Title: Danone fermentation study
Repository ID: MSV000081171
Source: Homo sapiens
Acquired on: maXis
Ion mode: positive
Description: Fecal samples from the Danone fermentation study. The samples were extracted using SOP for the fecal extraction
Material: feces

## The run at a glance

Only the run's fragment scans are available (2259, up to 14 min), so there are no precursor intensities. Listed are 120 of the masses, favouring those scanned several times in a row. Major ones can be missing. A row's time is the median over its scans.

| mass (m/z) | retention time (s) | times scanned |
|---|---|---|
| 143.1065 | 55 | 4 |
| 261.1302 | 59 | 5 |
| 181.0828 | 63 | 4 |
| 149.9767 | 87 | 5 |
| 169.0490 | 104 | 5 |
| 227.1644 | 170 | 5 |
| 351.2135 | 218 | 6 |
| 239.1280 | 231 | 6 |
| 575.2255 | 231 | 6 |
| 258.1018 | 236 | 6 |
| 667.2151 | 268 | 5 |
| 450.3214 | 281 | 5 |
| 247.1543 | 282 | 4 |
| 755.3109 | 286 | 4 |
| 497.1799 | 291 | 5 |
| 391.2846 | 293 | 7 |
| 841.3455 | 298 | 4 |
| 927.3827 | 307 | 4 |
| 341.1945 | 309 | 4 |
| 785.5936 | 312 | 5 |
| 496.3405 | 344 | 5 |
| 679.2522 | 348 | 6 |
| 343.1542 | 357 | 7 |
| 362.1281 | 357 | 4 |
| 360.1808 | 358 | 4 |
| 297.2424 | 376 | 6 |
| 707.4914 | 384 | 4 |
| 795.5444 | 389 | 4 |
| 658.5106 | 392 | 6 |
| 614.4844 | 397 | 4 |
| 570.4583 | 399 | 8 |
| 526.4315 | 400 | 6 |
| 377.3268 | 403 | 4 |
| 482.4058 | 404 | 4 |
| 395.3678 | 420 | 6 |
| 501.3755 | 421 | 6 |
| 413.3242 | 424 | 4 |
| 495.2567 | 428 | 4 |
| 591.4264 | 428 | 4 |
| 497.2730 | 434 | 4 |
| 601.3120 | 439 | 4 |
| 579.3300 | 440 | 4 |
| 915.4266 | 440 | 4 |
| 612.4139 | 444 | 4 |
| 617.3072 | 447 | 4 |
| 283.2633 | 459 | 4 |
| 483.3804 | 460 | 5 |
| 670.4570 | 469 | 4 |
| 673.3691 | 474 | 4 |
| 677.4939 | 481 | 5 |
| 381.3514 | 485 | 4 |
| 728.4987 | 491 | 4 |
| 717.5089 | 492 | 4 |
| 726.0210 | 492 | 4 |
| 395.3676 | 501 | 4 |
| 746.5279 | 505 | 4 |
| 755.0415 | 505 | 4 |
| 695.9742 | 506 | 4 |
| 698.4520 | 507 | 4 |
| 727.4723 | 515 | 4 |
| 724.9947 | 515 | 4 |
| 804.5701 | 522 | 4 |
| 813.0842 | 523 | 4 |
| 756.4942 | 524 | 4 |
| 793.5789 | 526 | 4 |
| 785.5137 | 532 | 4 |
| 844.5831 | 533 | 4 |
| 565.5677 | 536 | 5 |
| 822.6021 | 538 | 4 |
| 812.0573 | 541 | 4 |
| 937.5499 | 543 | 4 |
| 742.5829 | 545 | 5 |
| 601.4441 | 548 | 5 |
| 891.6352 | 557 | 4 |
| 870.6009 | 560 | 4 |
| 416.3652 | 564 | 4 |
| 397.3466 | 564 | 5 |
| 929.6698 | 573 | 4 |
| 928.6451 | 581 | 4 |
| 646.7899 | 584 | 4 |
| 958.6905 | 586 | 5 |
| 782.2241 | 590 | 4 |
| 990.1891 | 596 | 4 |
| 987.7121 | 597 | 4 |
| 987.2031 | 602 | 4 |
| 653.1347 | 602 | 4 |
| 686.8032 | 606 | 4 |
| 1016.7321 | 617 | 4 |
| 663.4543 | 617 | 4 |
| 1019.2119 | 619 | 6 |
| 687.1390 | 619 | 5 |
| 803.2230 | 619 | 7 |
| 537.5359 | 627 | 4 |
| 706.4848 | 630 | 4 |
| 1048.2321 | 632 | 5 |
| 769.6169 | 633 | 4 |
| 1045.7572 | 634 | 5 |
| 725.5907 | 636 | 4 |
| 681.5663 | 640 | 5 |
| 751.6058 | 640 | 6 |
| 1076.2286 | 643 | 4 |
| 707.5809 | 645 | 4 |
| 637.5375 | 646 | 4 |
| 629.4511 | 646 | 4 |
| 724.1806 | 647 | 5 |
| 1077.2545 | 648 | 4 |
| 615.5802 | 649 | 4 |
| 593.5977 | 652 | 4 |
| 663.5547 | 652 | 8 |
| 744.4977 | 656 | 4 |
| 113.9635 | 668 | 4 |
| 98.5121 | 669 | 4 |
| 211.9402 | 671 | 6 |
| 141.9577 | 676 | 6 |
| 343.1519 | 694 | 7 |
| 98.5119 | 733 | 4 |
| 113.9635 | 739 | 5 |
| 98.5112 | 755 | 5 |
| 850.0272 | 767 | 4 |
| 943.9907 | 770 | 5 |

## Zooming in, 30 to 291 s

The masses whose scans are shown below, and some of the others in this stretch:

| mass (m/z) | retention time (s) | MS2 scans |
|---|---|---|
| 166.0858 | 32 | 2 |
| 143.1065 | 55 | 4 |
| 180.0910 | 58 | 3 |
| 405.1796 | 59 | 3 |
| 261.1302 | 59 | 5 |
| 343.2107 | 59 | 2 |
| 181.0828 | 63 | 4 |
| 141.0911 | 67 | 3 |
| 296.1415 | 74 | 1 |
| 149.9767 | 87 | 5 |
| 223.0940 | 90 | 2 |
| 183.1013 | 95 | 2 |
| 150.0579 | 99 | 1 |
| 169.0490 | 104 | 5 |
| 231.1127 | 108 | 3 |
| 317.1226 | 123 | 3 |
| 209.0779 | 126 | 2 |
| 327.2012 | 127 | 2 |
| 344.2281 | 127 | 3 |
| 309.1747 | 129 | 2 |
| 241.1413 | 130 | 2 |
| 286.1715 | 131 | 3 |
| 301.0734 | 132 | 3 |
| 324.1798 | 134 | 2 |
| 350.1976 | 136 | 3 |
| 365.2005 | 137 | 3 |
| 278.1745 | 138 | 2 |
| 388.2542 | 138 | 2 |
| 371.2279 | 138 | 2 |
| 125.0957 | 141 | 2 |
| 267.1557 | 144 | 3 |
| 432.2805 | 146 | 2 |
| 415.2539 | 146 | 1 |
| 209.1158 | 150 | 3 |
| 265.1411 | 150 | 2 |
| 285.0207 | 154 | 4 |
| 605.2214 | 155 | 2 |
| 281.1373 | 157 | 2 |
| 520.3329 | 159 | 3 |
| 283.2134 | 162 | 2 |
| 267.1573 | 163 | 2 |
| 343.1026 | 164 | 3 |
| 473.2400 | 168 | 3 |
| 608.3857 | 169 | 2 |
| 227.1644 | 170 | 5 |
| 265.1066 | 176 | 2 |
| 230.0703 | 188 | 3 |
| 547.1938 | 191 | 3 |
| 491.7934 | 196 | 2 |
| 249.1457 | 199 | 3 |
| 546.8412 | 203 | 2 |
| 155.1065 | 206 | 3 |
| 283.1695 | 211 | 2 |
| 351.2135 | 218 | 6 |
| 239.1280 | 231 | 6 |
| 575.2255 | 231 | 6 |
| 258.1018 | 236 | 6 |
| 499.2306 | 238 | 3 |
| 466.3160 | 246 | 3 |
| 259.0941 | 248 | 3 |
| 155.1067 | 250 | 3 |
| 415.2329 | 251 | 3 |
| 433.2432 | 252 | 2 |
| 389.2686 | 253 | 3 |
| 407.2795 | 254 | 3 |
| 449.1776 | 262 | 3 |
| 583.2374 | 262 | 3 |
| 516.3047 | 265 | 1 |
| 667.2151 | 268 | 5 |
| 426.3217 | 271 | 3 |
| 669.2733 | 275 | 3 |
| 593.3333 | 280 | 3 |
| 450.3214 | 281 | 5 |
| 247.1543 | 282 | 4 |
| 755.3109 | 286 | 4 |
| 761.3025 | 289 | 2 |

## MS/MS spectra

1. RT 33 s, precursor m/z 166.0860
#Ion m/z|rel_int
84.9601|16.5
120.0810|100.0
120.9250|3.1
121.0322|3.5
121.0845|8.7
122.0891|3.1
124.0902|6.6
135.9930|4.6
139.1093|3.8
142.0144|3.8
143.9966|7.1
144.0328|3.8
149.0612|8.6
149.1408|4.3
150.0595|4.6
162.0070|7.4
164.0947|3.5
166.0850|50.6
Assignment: Ion C9H12NO2+, likely [M+H]+ of C9H11NO2; structure open.
Chance of each structure for C9H11NO2 [M+H]+:
- 0.13 Phenylalanine, NC(Cc1ccccc1)C(=O)O
- 0.87 none of these
Annotated peaks:
- m/z 120.0810 C8H10N+ (loss of CH2O2)
- m/z 166.0850 C9H12NO2+ precursor

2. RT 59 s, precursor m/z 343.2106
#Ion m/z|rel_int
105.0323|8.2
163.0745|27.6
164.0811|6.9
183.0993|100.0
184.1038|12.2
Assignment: Ion formula C16H32NaO6+; adduct and structure open.
Annotated peaks:
- m/z 163.0745 C10H11O2+
- m/z 183.0993 C8H16NaO3+ (loss of C8H16O3)

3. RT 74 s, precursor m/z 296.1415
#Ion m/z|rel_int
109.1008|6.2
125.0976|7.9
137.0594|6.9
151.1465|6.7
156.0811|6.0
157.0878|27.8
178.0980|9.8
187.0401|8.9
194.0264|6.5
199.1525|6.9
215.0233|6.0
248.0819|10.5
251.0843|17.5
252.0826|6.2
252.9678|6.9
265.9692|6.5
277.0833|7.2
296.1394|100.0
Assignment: Losses from the precursor: C2H7N to 251.0843. Low-mass fragments fit 156.0811 C11H10N+, 109.1008 C8H13+.

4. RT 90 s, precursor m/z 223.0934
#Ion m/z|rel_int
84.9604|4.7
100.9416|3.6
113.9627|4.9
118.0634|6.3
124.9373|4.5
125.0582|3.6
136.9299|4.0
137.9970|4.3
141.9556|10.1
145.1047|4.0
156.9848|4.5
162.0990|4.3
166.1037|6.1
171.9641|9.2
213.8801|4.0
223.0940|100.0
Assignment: Best ion formula, uncertain: C10H16NaO4+. A better scan would help confirm this.

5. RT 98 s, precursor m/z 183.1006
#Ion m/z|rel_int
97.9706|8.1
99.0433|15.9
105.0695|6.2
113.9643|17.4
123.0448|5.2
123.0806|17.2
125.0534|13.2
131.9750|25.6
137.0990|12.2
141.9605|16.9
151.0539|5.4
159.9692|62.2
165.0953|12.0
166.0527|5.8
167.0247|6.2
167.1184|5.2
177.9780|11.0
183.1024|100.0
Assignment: Ion formula C10H15O3+; adduct and structure open. A better scan would help confirm this. Some main peaks are unassigned, so the spectrum may be mixed.

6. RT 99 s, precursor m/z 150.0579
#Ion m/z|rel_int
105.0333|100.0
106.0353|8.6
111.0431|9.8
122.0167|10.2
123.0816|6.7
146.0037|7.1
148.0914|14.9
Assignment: Best ion formula, uncertain: C5H12NO2S+. A better scan would help confirm this.

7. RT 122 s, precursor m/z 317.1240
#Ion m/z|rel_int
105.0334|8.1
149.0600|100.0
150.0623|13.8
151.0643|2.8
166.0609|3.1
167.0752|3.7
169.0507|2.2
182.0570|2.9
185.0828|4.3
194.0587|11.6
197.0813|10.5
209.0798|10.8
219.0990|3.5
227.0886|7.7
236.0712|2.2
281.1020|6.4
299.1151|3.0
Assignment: Ion formula C14H21O8+; adduct and structure open. Possibly formed in the source.
Annotated peaks:
- m/z 105.0334 C7H5O+
- m/z 149.0600 C9H9O2+ (loss of C5H12O6)
- m/z 197.0813 C10H13O4+ (loss of C4H8O4)
- m/z 209.0798 C11H13O4+ (loss of C3H8O4)
- m/z 281.1020 C14H17O6+ (loss of 2 H2O)

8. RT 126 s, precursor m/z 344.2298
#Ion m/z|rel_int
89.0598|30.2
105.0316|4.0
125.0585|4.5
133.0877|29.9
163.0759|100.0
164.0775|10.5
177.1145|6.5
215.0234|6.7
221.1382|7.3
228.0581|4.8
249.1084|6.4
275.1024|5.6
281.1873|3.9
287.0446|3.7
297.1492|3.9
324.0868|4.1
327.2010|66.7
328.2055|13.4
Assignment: Ion formula C14H34NO8+; adduct and structure open. Class: Organooxygen compounds.
Annotated peaks:
- m/z 89.0598 C4H9O2+
- m/z 163.0759 C10H11O2+
- m/z 327.2010 C14H31O8+ (loss of NH3)

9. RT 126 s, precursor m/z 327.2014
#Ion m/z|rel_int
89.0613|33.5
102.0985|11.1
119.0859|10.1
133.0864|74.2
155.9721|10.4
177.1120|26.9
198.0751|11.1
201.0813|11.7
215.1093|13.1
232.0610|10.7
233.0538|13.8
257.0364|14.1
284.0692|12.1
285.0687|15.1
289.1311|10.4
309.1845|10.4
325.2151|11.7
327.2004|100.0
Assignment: [M+H]+ of C14H30O8; best candidate, uncertain: heptaethylene glycol, OCCOCCOCCOCCOCCOCCOCCO.

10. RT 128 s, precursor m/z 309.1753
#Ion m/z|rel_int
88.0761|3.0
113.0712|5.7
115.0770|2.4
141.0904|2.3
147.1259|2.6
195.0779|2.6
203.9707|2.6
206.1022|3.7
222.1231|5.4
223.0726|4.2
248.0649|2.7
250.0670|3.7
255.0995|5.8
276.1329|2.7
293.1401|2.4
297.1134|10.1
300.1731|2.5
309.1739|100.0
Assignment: Low-mass fragments fit 113.0712 C5H9N2O+, 88.0761 C4H10NO+.

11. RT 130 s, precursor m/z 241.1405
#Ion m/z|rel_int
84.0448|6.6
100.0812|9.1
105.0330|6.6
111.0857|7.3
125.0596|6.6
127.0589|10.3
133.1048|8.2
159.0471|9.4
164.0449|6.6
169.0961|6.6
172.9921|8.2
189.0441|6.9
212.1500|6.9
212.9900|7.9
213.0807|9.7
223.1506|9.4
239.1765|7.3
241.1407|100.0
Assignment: Best ion formula, uncertain: C11H22NaO4+. A better scan would help confirm this.

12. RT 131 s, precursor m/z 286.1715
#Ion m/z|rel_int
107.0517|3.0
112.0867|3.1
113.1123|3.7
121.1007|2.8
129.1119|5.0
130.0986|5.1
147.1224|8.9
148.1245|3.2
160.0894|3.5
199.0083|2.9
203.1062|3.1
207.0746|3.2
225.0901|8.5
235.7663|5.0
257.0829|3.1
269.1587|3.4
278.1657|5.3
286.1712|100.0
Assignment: No annotation.

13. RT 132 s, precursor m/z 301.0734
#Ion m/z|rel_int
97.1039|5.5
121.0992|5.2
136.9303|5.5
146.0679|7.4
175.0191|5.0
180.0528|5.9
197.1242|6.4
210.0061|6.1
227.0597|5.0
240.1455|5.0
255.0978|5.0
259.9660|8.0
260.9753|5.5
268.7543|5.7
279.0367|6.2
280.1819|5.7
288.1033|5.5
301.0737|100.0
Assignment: Best ion formula, uncertain: C16H14ClN2O2+. A better scan would help confirm this.

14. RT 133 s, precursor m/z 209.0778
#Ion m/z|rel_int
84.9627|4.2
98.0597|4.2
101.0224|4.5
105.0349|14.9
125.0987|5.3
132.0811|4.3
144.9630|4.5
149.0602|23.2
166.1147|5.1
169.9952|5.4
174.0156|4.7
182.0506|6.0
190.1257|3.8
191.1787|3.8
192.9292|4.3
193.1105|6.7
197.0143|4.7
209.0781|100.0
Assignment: Best ion formula, uncertain: C9H14NaO4+. A better scan would help confirm this.

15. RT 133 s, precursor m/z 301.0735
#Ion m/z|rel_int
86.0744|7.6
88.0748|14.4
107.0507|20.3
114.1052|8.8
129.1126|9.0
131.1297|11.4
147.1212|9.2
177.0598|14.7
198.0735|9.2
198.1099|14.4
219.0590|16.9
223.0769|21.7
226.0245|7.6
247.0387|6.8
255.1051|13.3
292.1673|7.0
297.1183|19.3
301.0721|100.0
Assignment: Best ion formula, uncertain: C16H14ClN2O2+. A better scan would help confirm this.

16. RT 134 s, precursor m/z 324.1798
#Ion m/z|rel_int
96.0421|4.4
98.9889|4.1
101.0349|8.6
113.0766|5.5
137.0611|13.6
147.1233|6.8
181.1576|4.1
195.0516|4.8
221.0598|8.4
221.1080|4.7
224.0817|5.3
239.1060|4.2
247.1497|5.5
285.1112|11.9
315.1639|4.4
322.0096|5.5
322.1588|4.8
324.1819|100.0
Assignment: Best ion formula, uncertain: C17H26NO5+. A better scan would help confirm this.

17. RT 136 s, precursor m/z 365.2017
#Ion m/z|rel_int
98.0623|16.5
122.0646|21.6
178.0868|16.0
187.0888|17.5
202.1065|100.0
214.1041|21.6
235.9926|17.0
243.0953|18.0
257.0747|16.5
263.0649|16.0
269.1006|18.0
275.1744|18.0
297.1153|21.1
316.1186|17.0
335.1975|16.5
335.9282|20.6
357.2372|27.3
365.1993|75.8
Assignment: No confident match or formula.

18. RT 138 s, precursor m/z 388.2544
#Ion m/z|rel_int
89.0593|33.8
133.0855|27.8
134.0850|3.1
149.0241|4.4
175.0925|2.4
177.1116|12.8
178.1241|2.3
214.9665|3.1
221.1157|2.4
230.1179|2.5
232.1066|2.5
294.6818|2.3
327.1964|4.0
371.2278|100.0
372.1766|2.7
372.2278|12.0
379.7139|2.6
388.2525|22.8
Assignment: Likely Octaethylene glycol, OCCOCCOCCOCCOCCOCCOCCOCCO (C16H34O9, [M+NH4]+). A better scan would help confirm this.
Chance of each structure for C16H34O9 [M+NH4]+:
- 0.78 Octaethylene glycol, OCCOCCOCCOCCOCCOCCOCCOCCO
- 0.22 none of these
Annotated peaks:
- m/z 89.0593 C4H9O2+ (piece *CCOCCO)
- m/z 133.0855 C6H13O3+ (piece *CCOCCOCCO)
- m/z 149.0241 C8H5O3+
- m/z 177.1116 C8H17O4+ (piece *CCOCCOCCOCCO)
- m/z 371.2278 C16H35O9+ (loss of NH3)
- m/z 388.2525 C16H38NO9+ precursor

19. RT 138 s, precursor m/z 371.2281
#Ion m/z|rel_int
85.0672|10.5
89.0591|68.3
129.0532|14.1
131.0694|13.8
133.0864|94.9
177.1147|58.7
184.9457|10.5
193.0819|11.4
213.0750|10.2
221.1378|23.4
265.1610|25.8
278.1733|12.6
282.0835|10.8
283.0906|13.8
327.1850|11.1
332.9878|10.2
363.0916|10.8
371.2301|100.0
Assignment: Appears at about the same time as scan 18, and the two masses fit one molecule, C16H34O9, as [M+NH4]+ there and [M+H]+ here. Going by this scan only: Tentative formulas, best first: C17H31N4O5+, score 0.08. Low-mass fragments fit 133.0864 C6H13O3+, 89.0591 C4H9O2+. Possible markers: 133.0864 (polyethylene glycol unit), 89.0591 (polyethylene glycol unit).

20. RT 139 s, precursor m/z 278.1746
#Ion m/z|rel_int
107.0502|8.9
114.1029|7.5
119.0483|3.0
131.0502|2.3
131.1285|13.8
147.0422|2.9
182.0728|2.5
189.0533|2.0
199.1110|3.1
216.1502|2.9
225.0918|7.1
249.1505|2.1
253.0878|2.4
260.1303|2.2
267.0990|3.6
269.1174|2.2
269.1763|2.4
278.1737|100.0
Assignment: Best ion formula, uncertain: C16H24NO3+. A better scan would help confirm this.

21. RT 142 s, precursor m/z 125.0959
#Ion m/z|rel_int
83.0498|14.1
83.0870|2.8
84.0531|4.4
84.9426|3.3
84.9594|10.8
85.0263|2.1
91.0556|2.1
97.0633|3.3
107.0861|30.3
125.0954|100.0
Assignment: Ion formula C8H13O+; adduct and structure open.
Annotated peaks:
- m/z 83.0498 C5H7O+ (loss of C3H6)
- m/z 107.0861 C8H11+ (loss of H2O)
- m/z 125.0954 C8H13O+ precursor

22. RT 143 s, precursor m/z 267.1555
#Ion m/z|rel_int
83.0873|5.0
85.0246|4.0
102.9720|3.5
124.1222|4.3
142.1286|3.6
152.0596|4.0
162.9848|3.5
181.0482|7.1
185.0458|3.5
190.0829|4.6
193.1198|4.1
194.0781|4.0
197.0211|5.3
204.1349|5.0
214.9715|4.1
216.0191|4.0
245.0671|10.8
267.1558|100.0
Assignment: Best ion formula, uncertain: C13H24NaO4+. A better scan would help confirm this.

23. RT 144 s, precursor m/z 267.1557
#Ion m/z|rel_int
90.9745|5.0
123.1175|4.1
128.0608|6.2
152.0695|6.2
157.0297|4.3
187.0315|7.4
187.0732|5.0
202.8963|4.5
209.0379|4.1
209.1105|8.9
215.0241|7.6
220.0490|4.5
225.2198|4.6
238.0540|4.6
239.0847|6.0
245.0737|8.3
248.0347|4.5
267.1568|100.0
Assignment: Best ion formula, uncertain: C13H24NaO4+. A better scan would help confirm this.

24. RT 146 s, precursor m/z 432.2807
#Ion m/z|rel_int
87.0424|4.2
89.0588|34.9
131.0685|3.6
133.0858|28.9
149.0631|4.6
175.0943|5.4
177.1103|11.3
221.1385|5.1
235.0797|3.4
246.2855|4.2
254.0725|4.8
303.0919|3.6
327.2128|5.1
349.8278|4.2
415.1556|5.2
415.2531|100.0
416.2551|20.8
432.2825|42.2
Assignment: [M+NH4]+ of C18H38O10; best candidate, uncertain: Nonaethylene glycol, OCCOCCOCCOCCOCCOCCOCCOCCOCCO. Another ion of the same compound would help confirm this.
Annotated peaks:
- m/z 89.0588 C4H9O2+
- m/z 133.0858 C6H13O3+
- m/z 221.1385 C10H21O5+
- m/z 415.2531 C18H39O10+ (loss of NH3)
- m/z 432.2825 C18H42NO10+ precursor

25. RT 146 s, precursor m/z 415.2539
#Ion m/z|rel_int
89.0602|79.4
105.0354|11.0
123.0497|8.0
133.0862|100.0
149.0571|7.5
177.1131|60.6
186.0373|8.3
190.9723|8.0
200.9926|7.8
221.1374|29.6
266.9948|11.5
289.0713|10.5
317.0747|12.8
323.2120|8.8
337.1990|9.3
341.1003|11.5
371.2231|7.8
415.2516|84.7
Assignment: Appears at about the same time as scan 24, and together they fit one molecule, C18H38O10, as [M+NH4]+ there and [M+H]+ here. Likely Nonaethylene glycol, OCCOCCOCCOCCOCCOCCOCCOCCOCCO (C18H38O10, [M+H]+). Class: Organooxygen compounds.
Chance of each structure for C18H38O10 [M+H]+:
- 0.82 Nonaethylene glycol, OCCOCCOCCOCCOCCOCCOCCOCCOCCO
- 0.06 OCCOCCOCCOCC(COCCO)COCCOCCOCCO
- 0.12 none of these
Annotated peaks:
- m/z 89.0602 C4H9O2+ (piece *CCOCCO)
- m/z 133.0862 C6H13O3+ (piece *CCOCCOCCO)
- m/z 221.1374 C10H21O5+ (piece *CCOCCOCCOCCOCCO)
- m/z 415.2516 C18H39O10+ precursor

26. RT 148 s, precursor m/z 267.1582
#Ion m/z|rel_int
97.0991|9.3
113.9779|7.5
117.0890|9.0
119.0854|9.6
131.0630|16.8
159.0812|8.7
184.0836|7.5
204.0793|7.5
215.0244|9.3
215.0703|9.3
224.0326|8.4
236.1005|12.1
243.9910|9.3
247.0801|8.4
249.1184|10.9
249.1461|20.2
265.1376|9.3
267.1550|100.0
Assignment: Low-mass fragments fit 119.0854 C9H11+.

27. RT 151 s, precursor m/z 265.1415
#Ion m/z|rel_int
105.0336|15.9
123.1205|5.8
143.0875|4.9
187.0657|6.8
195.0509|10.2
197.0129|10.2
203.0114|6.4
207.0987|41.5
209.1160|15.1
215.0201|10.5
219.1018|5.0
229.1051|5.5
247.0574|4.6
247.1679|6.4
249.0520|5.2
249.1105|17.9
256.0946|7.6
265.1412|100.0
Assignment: Best ion formula, uncertain: C13H22NaO4+. A better scan would help confirm this.

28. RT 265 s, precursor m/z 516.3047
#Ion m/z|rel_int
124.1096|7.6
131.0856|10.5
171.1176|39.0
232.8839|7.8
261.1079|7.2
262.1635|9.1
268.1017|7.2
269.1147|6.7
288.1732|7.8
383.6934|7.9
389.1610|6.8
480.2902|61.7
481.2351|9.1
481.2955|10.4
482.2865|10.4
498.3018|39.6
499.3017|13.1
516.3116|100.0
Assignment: Low-mass fragments fit 131.0856 C10H11+.

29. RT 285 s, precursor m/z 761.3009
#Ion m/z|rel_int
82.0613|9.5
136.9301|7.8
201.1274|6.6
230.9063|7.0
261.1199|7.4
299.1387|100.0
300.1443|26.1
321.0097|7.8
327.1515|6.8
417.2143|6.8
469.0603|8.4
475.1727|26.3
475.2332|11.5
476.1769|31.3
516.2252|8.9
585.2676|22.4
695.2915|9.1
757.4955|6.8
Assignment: Ion C39H45N4O12+, likely [M+H]+ of C39H44N4O12; structure open. Class: Tetrapyrroles and derivatives.
Chance of each structure for C39H44N4O12 [M+H]+:
- 0.21 Bilirubin glucuronide, C=CC1=C(C)C(=Cc2[nH]c(Cc3[nH]c(C=C4NC(=O)C(C)=C4C=C)c(C)c3CCC(=O)O)c(CCC(=O)OC3OC(C(=O)O)C(O)C(O)C3O)c2C)NC1=O
- 0.13 mono(glucosyluronic acid)bilirubin, C=CC1=C(C)C(=Cc2[nH]c(Cc3[nH]c(C=C4NC(=O)C(C)=C4C=C)c(C)c3CCC(=O)OC3OC(C(=O)O)C(O)C(O)C3O)c(CCC(=O)O)c2C)NC1=O
- 0.05 C=CC1=C(C)C(=Cc2[nH]c(Cc3[nH]c(C=C4NC(=O)C(C)=C4C=C)c(C)c3CCC(=O)O)c(CCC(=O)OC3C(O)OC(C(=O)O)C(O)C3O)c2C)NC1=O
- 0.03 C=CC1=C(C)C(=Cc2[nH]c(Cc3[nH]c(C=C4NC(=O)C(C)=C4C=C)c(C)c3CCC(=O)OC3C(O)C(O)OC(C(=O)O)C3O)c(CCC(=O)O)c2C)NC1=O
- 0.58 none of these
Annotated peaks:
- m/z 201.1274 C14H17O+
- m/z 261.1199 C9H17N4O5+
- m/z 299.1387 C17H19N2O3+
- m/z 327.1515 C10H23N4O8+
- m/z 469.0603 C20H13N4O10+
- m/z 476.1769 C20H30NO12+
- m/z 695.2915 C35H43N4O11+ (loss of C4H2O)

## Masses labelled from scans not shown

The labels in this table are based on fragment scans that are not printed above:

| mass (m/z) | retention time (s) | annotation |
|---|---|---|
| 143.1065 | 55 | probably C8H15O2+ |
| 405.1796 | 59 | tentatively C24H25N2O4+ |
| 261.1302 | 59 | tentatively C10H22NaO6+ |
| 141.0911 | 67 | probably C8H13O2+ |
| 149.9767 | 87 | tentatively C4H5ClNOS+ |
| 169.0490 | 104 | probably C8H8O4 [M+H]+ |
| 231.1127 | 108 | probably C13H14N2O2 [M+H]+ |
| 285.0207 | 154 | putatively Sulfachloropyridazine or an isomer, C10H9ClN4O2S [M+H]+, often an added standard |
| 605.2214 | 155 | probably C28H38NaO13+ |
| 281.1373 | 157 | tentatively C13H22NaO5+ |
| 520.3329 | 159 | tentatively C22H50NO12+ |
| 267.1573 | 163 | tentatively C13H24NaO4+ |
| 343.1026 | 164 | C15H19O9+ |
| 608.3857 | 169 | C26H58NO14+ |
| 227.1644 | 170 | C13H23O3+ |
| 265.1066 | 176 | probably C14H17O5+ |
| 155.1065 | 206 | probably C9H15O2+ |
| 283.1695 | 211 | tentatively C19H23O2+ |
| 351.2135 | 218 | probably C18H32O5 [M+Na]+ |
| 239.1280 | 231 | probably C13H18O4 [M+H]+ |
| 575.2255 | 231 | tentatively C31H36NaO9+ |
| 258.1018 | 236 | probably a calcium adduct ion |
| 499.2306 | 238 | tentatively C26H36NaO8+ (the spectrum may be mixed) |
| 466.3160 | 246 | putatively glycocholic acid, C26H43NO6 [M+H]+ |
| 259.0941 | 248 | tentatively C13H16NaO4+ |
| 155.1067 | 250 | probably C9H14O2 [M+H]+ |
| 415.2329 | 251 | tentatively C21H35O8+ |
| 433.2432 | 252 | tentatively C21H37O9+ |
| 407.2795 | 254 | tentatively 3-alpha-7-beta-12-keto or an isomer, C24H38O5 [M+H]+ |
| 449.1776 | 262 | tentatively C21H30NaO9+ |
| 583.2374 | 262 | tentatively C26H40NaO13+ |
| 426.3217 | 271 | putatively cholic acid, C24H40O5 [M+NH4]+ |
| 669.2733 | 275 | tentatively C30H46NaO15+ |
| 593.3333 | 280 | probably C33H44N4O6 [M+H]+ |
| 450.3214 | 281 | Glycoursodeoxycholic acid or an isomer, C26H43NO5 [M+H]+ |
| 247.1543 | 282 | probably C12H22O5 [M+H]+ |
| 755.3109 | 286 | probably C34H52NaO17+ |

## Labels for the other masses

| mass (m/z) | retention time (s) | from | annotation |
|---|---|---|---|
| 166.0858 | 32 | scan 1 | probably C9H11NO2 [M+H]+ |
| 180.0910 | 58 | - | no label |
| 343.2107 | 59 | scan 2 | C16H32NaO6+ |
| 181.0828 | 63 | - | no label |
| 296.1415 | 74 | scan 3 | no label |
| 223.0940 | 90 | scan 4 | tentatively C10H16NaO4+ |
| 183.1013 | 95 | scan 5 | probably C10H15O3+ (the spectrum may be mixed) |
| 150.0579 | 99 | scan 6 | tentatively C5H12NO2S+ |
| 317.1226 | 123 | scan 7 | probably C14H21O8+ |
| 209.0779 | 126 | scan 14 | tentatively C9H14NaO4+ |
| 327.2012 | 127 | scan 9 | tentatively heptaethylene glycol, C14H30O8 [M+H]+, usually a lab contaminant |
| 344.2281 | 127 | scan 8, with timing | probably [M+NH4]+ of the molecule that gives 327.2012 (tentatively heptaethylene glycol), usually a lab contaminant |
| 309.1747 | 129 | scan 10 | no label |
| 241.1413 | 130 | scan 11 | tentatively C11H22NaO4+ |
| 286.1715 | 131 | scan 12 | no label |
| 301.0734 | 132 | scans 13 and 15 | tentatively C16H14ClN2O2+ |
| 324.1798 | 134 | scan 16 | tentatively C17H26NO5+ |
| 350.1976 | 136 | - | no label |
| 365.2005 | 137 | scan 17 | no label |
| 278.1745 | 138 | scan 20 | tentatively C16H24NO3+ |
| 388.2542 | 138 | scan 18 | likely Octaethylene glycol, C16H34O9 [M+NH4]+, usually a lab contaminant |
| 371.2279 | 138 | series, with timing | probably [M+H]+ of the molecule that gives 388.2542 (likely Octaethylene glycol), usually a lab contaminant |
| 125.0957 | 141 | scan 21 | C8H13O+ |
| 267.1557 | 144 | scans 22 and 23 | tentatively C13H24NaO4+ |
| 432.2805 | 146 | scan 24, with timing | probably [M+NH4]+ of the molecule that gives 415.2539 (likely Nonaethylene glycol), usually a lab contaminant |
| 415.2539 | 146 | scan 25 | likely Nonaethylene glycol, C18H38O10 [M+H]+, usually a lab contaminant |
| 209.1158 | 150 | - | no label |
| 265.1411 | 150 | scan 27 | tentatively C13H22NaO4+ |
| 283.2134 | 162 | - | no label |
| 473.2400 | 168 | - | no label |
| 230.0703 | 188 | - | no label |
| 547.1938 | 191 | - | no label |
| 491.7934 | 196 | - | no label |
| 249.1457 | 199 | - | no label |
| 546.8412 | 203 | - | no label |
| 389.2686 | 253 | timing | probably [M+H-H2O]+ of the molecule that gives 407.2795 (tentatively 3-alpha-7-beta-12-keto or an isomer) |
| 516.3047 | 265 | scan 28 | no label |
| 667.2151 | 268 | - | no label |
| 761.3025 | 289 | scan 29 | probably C39H44N4O12 [M+H]+ |

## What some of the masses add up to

- At 127 s, 2 masses probably come from one molecule, tentatively heptaethylene glycol (C14H30O8), usually a lab contaminant: 327.2012 [M+H]+ and 344.2281 [M+NH4]+.
- At 138 s, 2 masses probably come from one molecule, likely Octaethylene glycol (C16H34O9), usually a lab contaminant: 388.2542 [M+NH4]+ and 371.2279 [M+H]+.
- At 146 s, 2 masses probably come from one molecule, likely Nonaethylene glycol (C18H38O10), usually a lab contaminant: 415.2539 [M+H]+ and 432.2805 [M+NH4]+.
- At 254 s, 2 masses probably come from one molecule, tentatively 3-alpha-7-beta-12-keto or an isomer (C24H38O5): 407.2795 [M+H]+ and 389.2686 [M+H-H2O]+.